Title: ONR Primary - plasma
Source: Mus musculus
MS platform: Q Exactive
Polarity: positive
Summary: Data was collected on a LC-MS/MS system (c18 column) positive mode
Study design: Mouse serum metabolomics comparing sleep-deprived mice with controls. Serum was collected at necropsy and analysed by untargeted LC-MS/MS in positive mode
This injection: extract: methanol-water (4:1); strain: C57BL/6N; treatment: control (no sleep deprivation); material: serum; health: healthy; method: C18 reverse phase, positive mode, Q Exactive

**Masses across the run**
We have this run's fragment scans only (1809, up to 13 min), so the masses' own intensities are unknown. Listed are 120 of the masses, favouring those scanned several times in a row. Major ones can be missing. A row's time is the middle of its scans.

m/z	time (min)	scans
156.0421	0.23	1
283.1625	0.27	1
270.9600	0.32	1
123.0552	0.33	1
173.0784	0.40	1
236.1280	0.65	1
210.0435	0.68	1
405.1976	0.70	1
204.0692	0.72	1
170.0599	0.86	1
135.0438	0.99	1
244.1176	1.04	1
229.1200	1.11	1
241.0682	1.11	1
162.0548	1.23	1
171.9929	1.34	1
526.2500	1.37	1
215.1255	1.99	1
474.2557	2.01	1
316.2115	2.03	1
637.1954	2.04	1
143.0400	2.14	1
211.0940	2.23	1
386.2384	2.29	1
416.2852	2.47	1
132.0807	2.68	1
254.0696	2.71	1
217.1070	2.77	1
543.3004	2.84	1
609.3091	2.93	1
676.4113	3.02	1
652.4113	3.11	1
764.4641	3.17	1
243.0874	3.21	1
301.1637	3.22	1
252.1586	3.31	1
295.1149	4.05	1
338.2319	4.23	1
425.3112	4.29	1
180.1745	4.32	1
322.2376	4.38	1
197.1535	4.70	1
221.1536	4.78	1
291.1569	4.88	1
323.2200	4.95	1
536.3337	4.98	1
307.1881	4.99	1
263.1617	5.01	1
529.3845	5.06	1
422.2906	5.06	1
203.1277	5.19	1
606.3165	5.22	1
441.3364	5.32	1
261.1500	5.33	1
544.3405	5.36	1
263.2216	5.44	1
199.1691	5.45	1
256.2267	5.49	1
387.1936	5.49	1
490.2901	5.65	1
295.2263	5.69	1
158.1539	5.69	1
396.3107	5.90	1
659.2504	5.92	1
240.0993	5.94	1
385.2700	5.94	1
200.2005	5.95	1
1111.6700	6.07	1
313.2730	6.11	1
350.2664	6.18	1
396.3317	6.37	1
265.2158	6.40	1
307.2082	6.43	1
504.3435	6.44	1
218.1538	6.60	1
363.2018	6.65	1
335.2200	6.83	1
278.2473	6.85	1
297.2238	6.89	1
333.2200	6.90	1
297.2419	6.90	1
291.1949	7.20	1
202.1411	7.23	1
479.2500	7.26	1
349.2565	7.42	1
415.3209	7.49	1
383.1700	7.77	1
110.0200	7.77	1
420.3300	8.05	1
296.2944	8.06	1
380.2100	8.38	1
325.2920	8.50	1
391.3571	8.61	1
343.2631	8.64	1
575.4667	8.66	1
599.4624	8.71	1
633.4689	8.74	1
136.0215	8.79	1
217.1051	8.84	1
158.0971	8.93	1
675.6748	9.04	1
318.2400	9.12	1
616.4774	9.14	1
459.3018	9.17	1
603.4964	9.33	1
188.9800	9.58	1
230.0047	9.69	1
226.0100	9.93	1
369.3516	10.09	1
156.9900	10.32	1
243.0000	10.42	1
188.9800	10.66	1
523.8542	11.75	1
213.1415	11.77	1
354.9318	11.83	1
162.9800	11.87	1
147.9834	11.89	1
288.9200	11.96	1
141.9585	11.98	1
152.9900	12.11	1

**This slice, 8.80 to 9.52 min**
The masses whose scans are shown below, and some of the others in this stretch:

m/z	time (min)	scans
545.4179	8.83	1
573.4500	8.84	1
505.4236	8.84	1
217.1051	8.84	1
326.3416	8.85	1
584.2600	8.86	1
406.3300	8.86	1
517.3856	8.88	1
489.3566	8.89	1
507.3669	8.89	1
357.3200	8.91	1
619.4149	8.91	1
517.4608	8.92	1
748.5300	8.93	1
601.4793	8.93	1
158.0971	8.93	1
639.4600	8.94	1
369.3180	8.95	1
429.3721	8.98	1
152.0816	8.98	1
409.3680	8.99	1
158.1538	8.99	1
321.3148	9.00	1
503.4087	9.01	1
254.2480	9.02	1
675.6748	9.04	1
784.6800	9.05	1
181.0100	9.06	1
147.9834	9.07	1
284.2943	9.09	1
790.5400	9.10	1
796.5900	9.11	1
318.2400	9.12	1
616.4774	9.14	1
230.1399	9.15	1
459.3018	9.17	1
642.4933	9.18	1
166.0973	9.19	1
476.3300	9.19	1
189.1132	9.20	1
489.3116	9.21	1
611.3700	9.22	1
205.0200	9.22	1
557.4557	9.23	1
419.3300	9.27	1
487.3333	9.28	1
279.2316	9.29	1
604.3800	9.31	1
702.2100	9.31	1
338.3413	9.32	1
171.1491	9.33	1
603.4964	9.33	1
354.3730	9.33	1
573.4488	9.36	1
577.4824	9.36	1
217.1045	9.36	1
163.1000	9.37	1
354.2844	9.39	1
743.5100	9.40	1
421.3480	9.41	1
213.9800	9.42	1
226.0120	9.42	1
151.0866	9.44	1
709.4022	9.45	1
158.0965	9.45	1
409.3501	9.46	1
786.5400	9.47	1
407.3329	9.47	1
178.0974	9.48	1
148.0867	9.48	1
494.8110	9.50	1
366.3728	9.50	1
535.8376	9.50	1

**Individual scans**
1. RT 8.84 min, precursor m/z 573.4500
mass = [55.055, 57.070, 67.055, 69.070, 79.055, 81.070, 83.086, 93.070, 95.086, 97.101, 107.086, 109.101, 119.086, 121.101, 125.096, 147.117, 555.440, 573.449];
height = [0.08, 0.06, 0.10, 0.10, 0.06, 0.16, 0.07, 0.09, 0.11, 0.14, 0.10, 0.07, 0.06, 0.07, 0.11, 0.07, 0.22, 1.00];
Best ion formula, uncertain: C36H61O5+. This ion alone may not settle the call.
Annotated peaks: m/z 55.055 C4H7+ | m/z 57.070 C4H9+ | m/z 67.055 C5H7+ | m/z 69.070 C5H9+ | m/z 79.055 C6H7+ | m/z 81.070 C6H9+ | m/z 83.086 C6H11+ | m/z 93.070 C7H9+ | m/z 95.086 C7H11+ | m/z 97.101 C7H13+ | m/z 107.086 C8H11+ | m/z 109.101 C8H13+ | m/z 119.086 C9H11+ | m/z 121.101 C9H13+ | m/z 125.096 C8H13O+ | m/z 147.117 C11H15+ | m/z 555.440 C36H59O4+ loss of H2O | m/z 573.449 precursor

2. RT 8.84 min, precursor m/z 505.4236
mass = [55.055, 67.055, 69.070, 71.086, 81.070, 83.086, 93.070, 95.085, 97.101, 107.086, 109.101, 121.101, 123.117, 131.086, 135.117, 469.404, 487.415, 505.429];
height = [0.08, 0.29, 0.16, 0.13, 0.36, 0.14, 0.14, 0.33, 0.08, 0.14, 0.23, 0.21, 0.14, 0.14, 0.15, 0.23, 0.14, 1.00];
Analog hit: Panaxadiol | CC1(C)CCCC(C)(C2CCC3(C)C2C(O)CC2C4(C)CCC(O)C(C)(C)C4CCC23C)O1 | [M+H]+ | delta +44.0262 | +C2H4O. So [M+H]+ of C32H56O4. Treat the relationship as a lead only.
Annotated peaks: m/z 55.055 C4H7+ | m/z 67.055 C5H7+ | m/z 69.070 C5H9+ | m/z 81.070 C6H9+ | m/z 83.086 C6H11+ | m/z 93.070 C7H9+ | m/z 95.085 C7H11+ | m/z 97.101 C7H13+ | m/z 107.086 C8H11+ | m/z 109.101 C8H13+ | m/z 121.101 C9H13+ | m/z 123.117 C9H15+ | m/z 131.086 C10H11+ | m/z 135.117 C10H15+ | m/z 469.404 C32H53O2+ loss of 2 H2O | m/z 487.415 C32H55O3+ loss of H2O | m/z 505.429 precursor

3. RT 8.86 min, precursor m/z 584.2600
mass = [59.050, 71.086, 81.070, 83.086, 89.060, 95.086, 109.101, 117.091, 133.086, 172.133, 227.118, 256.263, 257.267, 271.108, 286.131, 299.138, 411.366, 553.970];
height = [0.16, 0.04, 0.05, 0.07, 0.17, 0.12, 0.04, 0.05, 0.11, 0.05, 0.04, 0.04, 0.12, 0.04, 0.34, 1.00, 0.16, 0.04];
Small ions: 133.086 C6H13O3+, 95.086 C7H11+, 89.060 C4H9O2+, 83.086 C6H11+, 81.070 C6H9+, 59.050 C3H7O+. Often a marker: 89.060 (polyethylene glycol unit); isomers are possible. Ranked ion formulas (unconfirmed): C30H38N3O9+ 0.14.

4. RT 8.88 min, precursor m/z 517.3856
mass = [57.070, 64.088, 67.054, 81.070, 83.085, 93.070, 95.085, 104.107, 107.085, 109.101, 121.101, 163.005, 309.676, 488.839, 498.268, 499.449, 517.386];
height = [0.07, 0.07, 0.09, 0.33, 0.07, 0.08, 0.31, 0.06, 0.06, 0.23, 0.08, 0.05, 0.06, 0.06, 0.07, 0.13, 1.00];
Small ions: 121.101 C9H13+, 109.101 C8H13+, 107.085 C8H11+, 104.107 C5H14NO+, 95.085 C7H11+, 93.070 C7H9+, 83.085 C6H11+, 81.070 C6H9+, 67.054 C5H7+, 57.070 C4H9+. Often a marker: 104.107 (choline); isomers are possible.

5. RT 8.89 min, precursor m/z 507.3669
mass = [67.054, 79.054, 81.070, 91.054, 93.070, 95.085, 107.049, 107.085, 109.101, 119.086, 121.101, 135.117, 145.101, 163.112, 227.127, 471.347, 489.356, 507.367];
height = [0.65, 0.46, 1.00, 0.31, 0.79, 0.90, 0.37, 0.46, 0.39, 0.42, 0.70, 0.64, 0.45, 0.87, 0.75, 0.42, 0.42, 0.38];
Composition C30H51O6+; not identified further.
Annotated peaks: m/z 67.054 C5H7+ | m/z 79.054 C6H7+ | m/z 81.070 C6H9+ | m/z 91.054 C7H7+ | m/z 93.070 C7H9+ | m/z 95.085 C7H11+ | m/z 107.049 C7H7O+ | m/z 107.085 C8H11+ | m/z 109.101 C8H13+ | m/z 119.086 C9H11+ | m/z 121.101 C9H13+ | m/z 135.117 C10H15+ | m/z 145.101 C11H13+ | m/z 163.112 C11H15O+ | m/z 227.127 C12H19O4+ | m/z 471.347 C30H47O4+ loss of 2 H2O | m/z 489.356 C30H49O5+ loss of H2O | m/z 507.367 precursor

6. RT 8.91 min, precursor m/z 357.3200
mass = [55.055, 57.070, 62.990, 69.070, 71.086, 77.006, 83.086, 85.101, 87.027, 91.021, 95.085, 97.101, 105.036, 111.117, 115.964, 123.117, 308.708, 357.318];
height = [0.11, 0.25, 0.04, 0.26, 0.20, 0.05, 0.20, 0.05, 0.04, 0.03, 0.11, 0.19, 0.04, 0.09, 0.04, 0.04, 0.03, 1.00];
Small ions: 123.117 C9H15+, 111.117 C8H15+, 97.101 C7H13+, 95.085 C7H11+, 85.101 C6H13+, 83.086 C6H11+, 71.086 C5H11+, 69.070 C5H9+, 57.070 C4H9+, 55.055 C4H7+.

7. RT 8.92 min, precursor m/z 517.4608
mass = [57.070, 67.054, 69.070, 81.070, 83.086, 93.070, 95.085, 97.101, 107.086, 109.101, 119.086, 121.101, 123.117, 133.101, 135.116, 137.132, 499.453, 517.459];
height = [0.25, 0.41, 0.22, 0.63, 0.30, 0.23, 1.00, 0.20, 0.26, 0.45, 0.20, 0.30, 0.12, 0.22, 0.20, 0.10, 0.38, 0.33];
Best ion formula, uncertain: C34H61O3+.
Candidates for C34H62O4 [M+H-H2O]+, with the chance of each: 16-[(9Z,12Z)-octadeca-9,12-dienoyl]oxyhexadecanoic acid, CCCCCC=CCC=CCCCCCCCC(=O)OCCCCCCCCCCCCCCCC(=O)O (0.26) | CCCCCCC=CCCCCCCCC(=O)OC(CC=CCCCCCCCC(=O)O)CCCCCC (0.04) | 3-[(9Z,12Z)-octadeca-9,12-dienoyl]oxyhexadecanoic acid, CCCCCC=CCC=CCCCCCCCC(=O)OC(CCCCCCCCCCCCC)CC(=O)O (0.04) | other (0.66)
Annotated peaks: m/z 57.070 C4H9+ | m/z 67.054 C5H7+ | m/z 69.070 C5H9+ | m/z 81.070 C6H9+ | m/z 83.086 C6H11+ | m/z 93.070 C7H9+ | m/z 95.085 C7H11+ | m/z 97.101 C7H13+ | m/z 107.086 C8H11+ | m/z 109.101 C8H13+ | m/z 119.086 C9H11+ | m/z 121.101 C9H13+ | m/z 123.117 C9H15+ | m/z 133.101 C10H13+ | m/z 135.116 C10H15+ | m/z 137.132 C10H17+ | m/z 517.459 precursor

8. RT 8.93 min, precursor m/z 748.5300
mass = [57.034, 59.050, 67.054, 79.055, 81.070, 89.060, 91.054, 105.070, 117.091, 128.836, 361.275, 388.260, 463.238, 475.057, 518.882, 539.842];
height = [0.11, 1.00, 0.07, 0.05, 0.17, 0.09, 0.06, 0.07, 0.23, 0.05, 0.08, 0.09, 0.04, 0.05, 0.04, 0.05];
Small ions: 117.091 C6H13O2+, 105.070 C8H9+, 91.054 C7H7+, 89.060 C4H9O2+, 81.070 C6H9+, 67.054 C5H7+, 59.050 C3H7O+, 57.034 C3H5O+. Ranked ion formulas (unconfirmed): C50H70NO4+ 0.32.

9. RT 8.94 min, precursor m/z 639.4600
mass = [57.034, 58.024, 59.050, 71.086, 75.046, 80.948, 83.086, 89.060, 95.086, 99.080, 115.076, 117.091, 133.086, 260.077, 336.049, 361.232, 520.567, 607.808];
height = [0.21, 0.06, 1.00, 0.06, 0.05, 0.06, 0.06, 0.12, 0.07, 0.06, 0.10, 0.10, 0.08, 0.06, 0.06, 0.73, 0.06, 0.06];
Small ions: 133.086 C6H13O3+, 117.091 C6H13O2+, 115.076 C6H11O2+, 95.086 C7H11+, 89.060 C4H9O2+, 83.086 C6H11+, 59.050 C3H7O+, 57.034 C3H5O+.

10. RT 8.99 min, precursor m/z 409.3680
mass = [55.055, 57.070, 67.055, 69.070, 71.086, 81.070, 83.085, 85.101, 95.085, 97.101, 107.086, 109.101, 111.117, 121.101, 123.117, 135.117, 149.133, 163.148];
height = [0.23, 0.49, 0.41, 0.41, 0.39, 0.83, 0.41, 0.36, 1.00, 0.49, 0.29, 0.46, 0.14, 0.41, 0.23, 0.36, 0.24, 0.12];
Composition C26H49O3+; not identified further.
Annotated peaks: m/z 55.055 C4H7+ | m/z 57.070 C4H9+ | m/z 67.055 C5H7+ | m/z 69.070 C5H9+ | m/z 71.086 C5H11+ | m/z 81.070 C6H9+ | m/z 83.085 C6H11+ | m/z 85.101 C6H13+ | m/z 95.085 C7H11+ | m/z 97.101 C7H13+ | m/z 107.086 C8H11+ | m/z 109.101 C8H13+ | m/z 111.117 C8H15+ | m/z 121.101 C9H13+ | m/z 123.117 C9H15+ | m/z 135.117 C10H15+ | m/z 149.133 C11H17+ | m/z 163.148 C12H19+

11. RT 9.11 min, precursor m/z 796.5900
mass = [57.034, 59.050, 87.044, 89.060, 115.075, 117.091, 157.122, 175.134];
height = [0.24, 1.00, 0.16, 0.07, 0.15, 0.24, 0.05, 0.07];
Small ions: 117.091 C6H13O2+, 115.075 C6H11O2+, 89.060 C4H9O2+, 87.044 C4H7O2+, 59.050 C3H7O+, 57.034 C3H5O+.

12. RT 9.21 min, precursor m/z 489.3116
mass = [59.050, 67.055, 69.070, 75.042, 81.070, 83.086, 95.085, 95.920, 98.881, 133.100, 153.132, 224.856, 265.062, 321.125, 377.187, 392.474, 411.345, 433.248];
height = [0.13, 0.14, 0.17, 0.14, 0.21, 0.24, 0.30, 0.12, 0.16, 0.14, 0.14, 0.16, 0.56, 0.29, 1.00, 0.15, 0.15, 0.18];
C29H46O4P+; most likely C29H45O4P as [M+H]+. No structure assigned. This scan alone may not settle the call.
Annotated peaks: m/z 59.050 C3H7O+ | m/z 67.055 C5H7+ | m/z 69.070 C5H9+ | m/z 81.070 C6H9+ | m/z 83.086 C6H11+ | m/z 95.085 C7H11+ | m/z 265.062 C13H14O4P+ | m/z 321.125 C17H22O4P+ | m/z 377.187 C21H30O4P+

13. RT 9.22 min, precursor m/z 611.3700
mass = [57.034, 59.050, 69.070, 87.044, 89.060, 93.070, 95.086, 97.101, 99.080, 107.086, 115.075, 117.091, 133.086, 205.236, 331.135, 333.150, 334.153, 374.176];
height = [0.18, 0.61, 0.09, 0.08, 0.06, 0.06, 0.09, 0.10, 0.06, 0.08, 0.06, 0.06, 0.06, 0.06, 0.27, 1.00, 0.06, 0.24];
Small ions: 133.086 C6H13O3+, 117.091 C6H13O2+, 115.075 C6H11O2+, 107.086 C8H11+, 99.080 C6H11O+, 97.101 C7H13+, 95.086 C7H11+, 93.070 C7H9+, 89.060 C4H9O2+, 87.044 C4H7O2+, 69.070 C5H9+, 59.050 C3H7O+, 57.034 C3H5O+.

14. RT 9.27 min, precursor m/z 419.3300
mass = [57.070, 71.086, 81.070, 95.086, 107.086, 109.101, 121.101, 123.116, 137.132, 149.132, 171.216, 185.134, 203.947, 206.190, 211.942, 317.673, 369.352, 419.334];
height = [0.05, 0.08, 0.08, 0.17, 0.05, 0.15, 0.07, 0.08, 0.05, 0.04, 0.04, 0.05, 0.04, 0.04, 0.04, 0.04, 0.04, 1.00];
Ranked ion formulas (unconfirmed): C30H43O+ 0.59. Under C30H43O+: assigned ions: 149.132 C11H17+, 137.132 C10H17+, 123.116 C9H15+, 121.101 C9H13+, 109.101 C8H13+, 107.086 C8H11+, 95.086 C7H11+, 81.070 C6H9+, 71.086 C5H11+, 57.070 C4H9+.

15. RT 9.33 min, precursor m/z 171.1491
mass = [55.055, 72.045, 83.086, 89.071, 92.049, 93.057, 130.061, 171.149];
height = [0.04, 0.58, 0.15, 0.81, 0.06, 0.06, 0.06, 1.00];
C9H19N2O+; most likely C9H18N2O as [M+H]+. No structure assigned.
Candidates for C9H18N2O [M+H]+, with the chance of each: 3-Cyclohexyl-1,1-dimethylurea, CN(C)C(=O)NC1CCCCC1 (0.28) | other (0.72)
Annotated peaks: m/z 55.055 C4H7+ | m/z 72.045 C3H6NO+ loss of C6H13N | m/z 83.086 C6H11+ loss of C3H8N2O | m/z 89.071 C3H9N2O+ loss of C6H10 | m/z 92.049 C6H6N+ | m/z 171.149 precursor

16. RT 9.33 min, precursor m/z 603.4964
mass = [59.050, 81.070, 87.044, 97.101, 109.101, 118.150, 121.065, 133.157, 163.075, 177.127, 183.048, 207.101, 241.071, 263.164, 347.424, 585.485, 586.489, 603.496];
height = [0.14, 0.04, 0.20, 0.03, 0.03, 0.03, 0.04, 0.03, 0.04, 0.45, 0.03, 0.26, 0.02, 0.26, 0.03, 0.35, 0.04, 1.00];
Mass differences fit H2O to 585.485. Small ions: 121.065 C8H9O+, 109.101 C8H13+, 97.101 C7H13+, 87.044 C4H7O2+, 81.070 C6H9+, 59.050 C3H7O+. Ranked ion formulas (unconfirmed): C36H68NaO5+ 0.35.

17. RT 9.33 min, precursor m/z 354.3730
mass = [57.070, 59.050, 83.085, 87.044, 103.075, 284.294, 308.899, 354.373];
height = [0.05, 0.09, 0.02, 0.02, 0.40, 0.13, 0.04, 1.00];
Composition C23H48NO+; not identified further.

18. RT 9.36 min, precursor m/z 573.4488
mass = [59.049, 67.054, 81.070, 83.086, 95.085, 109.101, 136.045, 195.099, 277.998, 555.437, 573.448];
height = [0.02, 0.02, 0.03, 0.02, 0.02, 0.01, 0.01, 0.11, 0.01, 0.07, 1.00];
Best ion formula, uncertain: C34H62NaO5+.
Candidates for C34H62O5 [M+Na]+, with the chance of each: CCCCCCCCCCCC(O)C1CCC(C(O)CCCCCCCCCCCCC2=CC(C)OC2=O)O1 (in silico) (0.05) | CCC(C)CC(C)CC(C)C(=O)C=C(O)C(C)CC(C)CC=CC(C)C(O)C(C)C(O)CC1CCC(C)(C)O1 (0.05) | CCCCCCOC1C(CCC(C)CCCC(C)=CCCC(C)(O)CCCC(C)C(=O)O)=CC(O)C(C)C1C (0.04) | other (0.86)
Annotated peaks: m/z 59.049 C3H7O+ | m/z 67.054 C5H7+ | m/z 81.070 C6H9+ | m/z 83.086 C6H11+ | m/z 95.085 C7H11+ | m/z 109.101 C8H13+ | m/z 195.099 C9H16NaO3+ | m/z 555.437 C34H60NaO4+ loss of H2O | m/z 573.448 precursor

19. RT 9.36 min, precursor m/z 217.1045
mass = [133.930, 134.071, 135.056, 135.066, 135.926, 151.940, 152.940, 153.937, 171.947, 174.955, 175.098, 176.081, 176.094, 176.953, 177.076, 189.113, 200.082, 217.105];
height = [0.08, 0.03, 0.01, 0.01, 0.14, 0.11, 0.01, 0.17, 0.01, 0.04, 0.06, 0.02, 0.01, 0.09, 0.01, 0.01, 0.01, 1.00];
Likely inorganic or metal-containing ion. This scan alone may not settle the call.

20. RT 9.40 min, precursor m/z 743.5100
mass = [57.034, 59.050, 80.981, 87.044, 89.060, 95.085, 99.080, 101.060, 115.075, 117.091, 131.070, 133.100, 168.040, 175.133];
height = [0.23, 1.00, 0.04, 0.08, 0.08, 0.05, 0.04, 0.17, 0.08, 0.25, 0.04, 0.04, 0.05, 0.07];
Small ions: 117.091 C6H13O2+, 115.075 C6H11O2+, 101.060 C5H9O2+, 95.085 C7H11+, 89.060 C4H9O2+, 87.044 C4H7O2+, 59.050 C3H7O+, 57.034 C3H5O+. Ranked ion formulas (unconfirmed): C44H71O9+ 0.44.

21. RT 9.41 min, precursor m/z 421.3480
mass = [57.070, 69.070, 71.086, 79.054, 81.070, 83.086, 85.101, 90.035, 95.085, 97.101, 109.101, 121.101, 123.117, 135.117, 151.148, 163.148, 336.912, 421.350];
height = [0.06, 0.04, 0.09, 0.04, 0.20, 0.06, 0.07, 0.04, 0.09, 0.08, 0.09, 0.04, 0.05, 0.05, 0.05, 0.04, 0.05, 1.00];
Small ions: 163.148 C12H19+, 151.148 C11H19+, 135.117 C10H15+, 123.117 C9H15+, 121.101 C9H13+, 109.101 C8H13+, 97.101 C7H13+, 95.085 C7H11+, 85.101 C6H13+, 83.086 C6H11+, 81.070 C6H9+, 79.054 C6H7+, 71.086 C5H11+, 69.070 C5H9+, 57.070 C4H9+.

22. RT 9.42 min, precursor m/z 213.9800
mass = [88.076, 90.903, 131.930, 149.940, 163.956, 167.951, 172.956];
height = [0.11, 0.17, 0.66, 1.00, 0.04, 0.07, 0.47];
Likely inorganic or metal-containing ion.

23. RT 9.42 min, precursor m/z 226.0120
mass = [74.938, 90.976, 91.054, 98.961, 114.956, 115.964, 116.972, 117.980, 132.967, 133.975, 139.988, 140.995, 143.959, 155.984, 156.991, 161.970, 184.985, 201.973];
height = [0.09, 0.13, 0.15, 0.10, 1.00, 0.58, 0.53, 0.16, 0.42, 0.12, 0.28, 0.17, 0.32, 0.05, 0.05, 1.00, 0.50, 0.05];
Likely inorganic or metal-containing ion.

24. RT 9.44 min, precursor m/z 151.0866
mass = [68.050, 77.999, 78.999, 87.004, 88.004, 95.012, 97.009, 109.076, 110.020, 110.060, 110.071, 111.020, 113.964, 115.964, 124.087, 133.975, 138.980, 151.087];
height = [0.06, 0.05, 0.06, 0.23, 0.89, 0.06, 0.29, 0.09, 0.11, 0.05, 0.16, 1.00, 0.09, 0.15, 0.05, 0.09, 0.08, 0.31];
Best ion formula, uncertain: C8H11N2O+. Some main peaks are unassigned, so the spectrum may be mixed.

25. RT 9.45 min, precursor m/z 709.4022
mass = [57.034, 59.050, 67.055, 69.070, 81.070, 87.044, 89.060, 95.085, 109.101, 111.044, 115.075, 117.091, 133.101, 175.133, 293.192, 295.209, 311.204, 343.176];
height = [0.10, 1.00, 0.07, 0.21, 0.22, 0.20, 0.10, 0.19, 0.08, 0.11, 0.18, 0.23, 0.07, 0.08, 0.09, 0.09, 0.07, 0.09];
Small ions: 133.101 C10H13+, 117.091 C6H13O2+, 115.075 C6H11O2+, 111.044 C6H7O2+, 109.101 C8H13+, 95.085 C7H11+, 89.060 C4H9O2+, 87.044 C4H7O2+, 81.070 C6H9+, 69.070 C5H9+, 67.055 C5H7+, 59.050 C3H7O+, 57.034 C3H5O+.

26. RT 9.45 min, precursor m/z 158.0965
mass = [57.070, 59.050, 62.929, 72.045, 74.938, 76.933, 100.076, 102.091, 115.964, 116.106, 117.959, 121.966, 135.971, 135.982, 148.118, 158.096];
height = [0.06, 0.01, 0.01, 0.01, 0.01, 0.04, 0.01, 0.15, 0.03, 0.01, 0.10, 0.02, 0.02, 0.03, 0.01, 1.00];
Likely inorganic or metal-containing ion. This scan alone may not settle the call.

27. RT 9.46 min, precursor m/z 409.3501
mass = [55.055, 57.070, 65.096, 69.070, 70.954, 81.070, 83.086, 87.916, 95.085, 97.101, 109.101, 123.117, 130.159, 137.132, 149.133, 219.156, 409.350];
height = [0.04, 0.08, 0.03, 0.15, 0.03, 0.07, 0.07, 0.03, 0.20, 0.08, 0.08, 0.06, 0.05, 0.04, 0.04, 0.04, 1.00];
Small ions: 149.133 C11H17+, 137.132 C10H17+, 130.159 C8H20N+, 123.117 C9H15+, 109.101 C8H13+, 97.101 C7H13+, 95.085 C7H11+, 83.086 C6H11+, 81.070 C6H9+, 69.070 C5H9+, 57.070 C4H9+, 55.055 C4H7+.

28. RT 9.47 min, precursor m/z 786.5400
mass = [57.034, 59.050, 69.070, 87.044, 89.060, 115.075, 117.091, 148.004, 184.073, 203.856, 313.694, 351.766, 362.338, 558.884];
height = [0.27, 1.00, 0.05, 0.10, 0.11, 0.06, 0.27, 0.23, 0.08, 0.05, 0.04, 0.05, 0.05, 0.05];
Small ions: 117.091 C6H13O2+, 115.075 C6H11O2+, 89.060 C4H9O2+, 87.044 C4H7O2+, 69.070 C5H9+, 59.050 C3H7O+, 57.034 C3H5O+.

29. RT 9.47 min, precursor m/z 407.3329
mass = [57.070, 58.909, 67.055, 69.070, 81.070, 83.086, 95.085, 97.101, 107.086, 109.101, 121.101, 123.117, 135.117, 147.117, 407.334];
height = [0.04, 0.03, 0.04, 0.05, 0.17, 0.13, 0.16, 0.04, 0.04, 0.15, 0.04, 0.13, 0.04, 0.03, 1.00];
C26H47OS+; most likely C26H46OS as [M+H]+. No structure assigned.
Annotated peaks: m/z 57.070 C4H9+ | m/z 67.055 C5H7+ | m/z 69.070 C5H9+ | m/z 81.070 C6H9+ | m/z 83.086 C6H11+ | m/z 95.085 C7H11+ | m/z 97.101 C7H13+ | m/z 107.086 C8H11+ | m/z 109.101 C8H13+ | m/z 121.101 C9H13+ | m/z 123.117 C9H15+ | m/z 135.117 C10H15+ | m/z 147.117 C11H15+ | m/z 407.334 precursor

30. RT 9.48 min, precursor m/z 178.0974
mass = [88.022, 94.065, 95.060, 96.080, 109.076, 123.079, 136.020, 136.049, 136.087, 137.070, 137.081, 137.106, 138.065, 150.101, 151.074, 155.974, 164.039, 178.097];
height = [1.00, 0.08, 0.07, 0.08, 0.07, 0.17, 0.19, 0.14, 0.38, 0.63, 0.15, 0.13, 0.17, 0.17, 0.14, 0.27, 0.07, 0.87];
Best ion formula, uncertain: C9H12N3O+. This spectrum alone may not be enough to confirm it.

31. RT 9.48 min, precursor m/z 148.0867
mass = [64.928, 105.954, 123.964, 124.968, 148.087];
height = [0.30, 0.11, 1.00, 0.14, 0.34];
Best ion formula, uncertain: C8H10N3+. This spectrum alone may not be enough to confirm it. Some main peaks are unassigned, so the spectrum may be mixed.

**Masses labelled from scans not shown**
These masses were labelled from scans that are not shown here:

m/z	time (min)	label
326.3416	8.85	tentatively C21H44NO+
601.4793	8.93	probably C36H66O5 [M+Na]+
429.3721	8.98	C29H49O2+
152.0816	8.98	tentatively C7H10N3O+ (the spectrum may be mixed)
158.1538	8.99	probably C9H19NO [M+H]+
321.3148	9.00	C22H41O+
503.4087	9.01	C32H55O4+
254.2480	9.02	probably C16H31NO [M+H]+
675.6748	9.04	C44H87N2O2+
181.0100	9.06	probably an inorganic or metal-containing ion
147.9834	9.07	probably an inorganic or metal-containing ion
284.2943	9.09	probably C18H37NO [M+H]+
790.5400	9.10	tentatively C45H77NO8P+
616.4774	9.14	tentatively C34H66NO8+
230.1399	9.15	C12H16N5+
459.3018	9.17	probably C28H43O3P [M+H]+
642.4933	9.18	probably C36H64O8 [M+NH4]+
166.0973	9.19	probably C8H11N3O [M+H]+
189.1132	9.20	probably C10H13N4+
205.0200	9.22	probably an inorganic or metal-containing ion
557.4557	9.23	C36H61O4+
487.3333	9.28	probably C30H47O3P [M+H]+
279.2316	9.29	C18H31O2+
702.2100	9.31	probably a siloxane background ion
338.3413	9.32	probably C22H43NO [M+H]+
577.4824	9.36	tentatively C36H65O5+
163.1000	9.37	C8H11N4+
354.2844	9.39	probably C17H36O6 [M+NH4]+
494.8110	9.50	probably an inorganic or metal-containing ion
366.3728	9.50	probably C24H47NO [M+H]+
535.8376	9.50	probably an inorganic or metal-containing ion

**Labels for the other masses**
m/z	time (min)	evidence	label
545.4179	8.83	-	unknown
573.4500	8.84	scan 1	tentatively C36H61O5+
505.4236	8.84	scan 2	probably C32H56O4 [M+H]+
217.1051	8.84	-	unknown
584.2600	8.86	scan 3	unknown
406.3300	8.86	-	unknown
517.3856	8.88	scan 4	unknown
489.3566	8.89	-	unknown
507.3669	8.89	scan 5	C30H51O6+
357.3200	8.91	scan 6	unknown
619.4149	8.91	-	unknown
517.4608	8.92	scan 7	tentatively C34H61O3+
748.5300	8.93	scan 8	unknown
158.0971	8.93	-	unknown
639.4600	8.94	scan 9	unknown
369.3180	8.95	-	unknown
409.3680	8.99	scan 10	C26H49O3+
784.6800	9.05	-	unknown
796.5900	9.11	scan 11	unknown
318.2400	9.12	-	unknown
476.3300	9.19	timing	probably [M+NH4]+ of the molecule that gives 459.3018 (C28H43O3P)
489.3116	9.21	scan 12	probably C29H45O4P [M+H]+
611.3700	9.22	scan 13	unknown
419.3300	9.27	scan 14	unknown
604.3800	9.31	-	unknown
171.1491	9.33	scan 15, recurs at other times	probably C9H18N2O [M+H]+ (perhaps background, or a peak's tail)
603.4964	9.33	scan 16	unknown
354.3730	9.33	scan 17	probably C23H48NO+
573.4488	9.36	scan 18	tentatively C34H62NaO5+
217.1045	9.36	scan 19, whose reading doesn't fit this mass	unknown
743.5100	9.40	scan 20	unknown
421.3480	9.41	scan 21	unknown
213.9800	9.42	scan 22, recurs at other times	probably an inorganic or metal-containing ion (perhaps background, or a peak's tail)
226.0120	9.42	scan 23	probably an inorganic or metal-containing ion
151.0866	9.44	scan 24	tentatively C8H11N2O+ (the spectrum may be mixed)
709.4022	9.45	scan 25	unknown
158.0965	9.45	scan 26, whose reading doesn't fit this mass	unknown
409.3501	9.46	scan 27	unknown
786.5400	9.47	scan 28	unknown
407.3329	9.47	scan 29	probably C26H46OS [M+H]+
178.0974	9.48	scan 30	tentatively C9H12N3O+
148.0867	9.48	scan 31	tentatively C8H10N3+ (the spectrum may be mixed)

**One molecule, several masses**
- At 9.17 min, 2 masses probably come from one molecule, C28H43O3P: 459.3018 [M+H]+ and 476.3300 [M+NH4]+.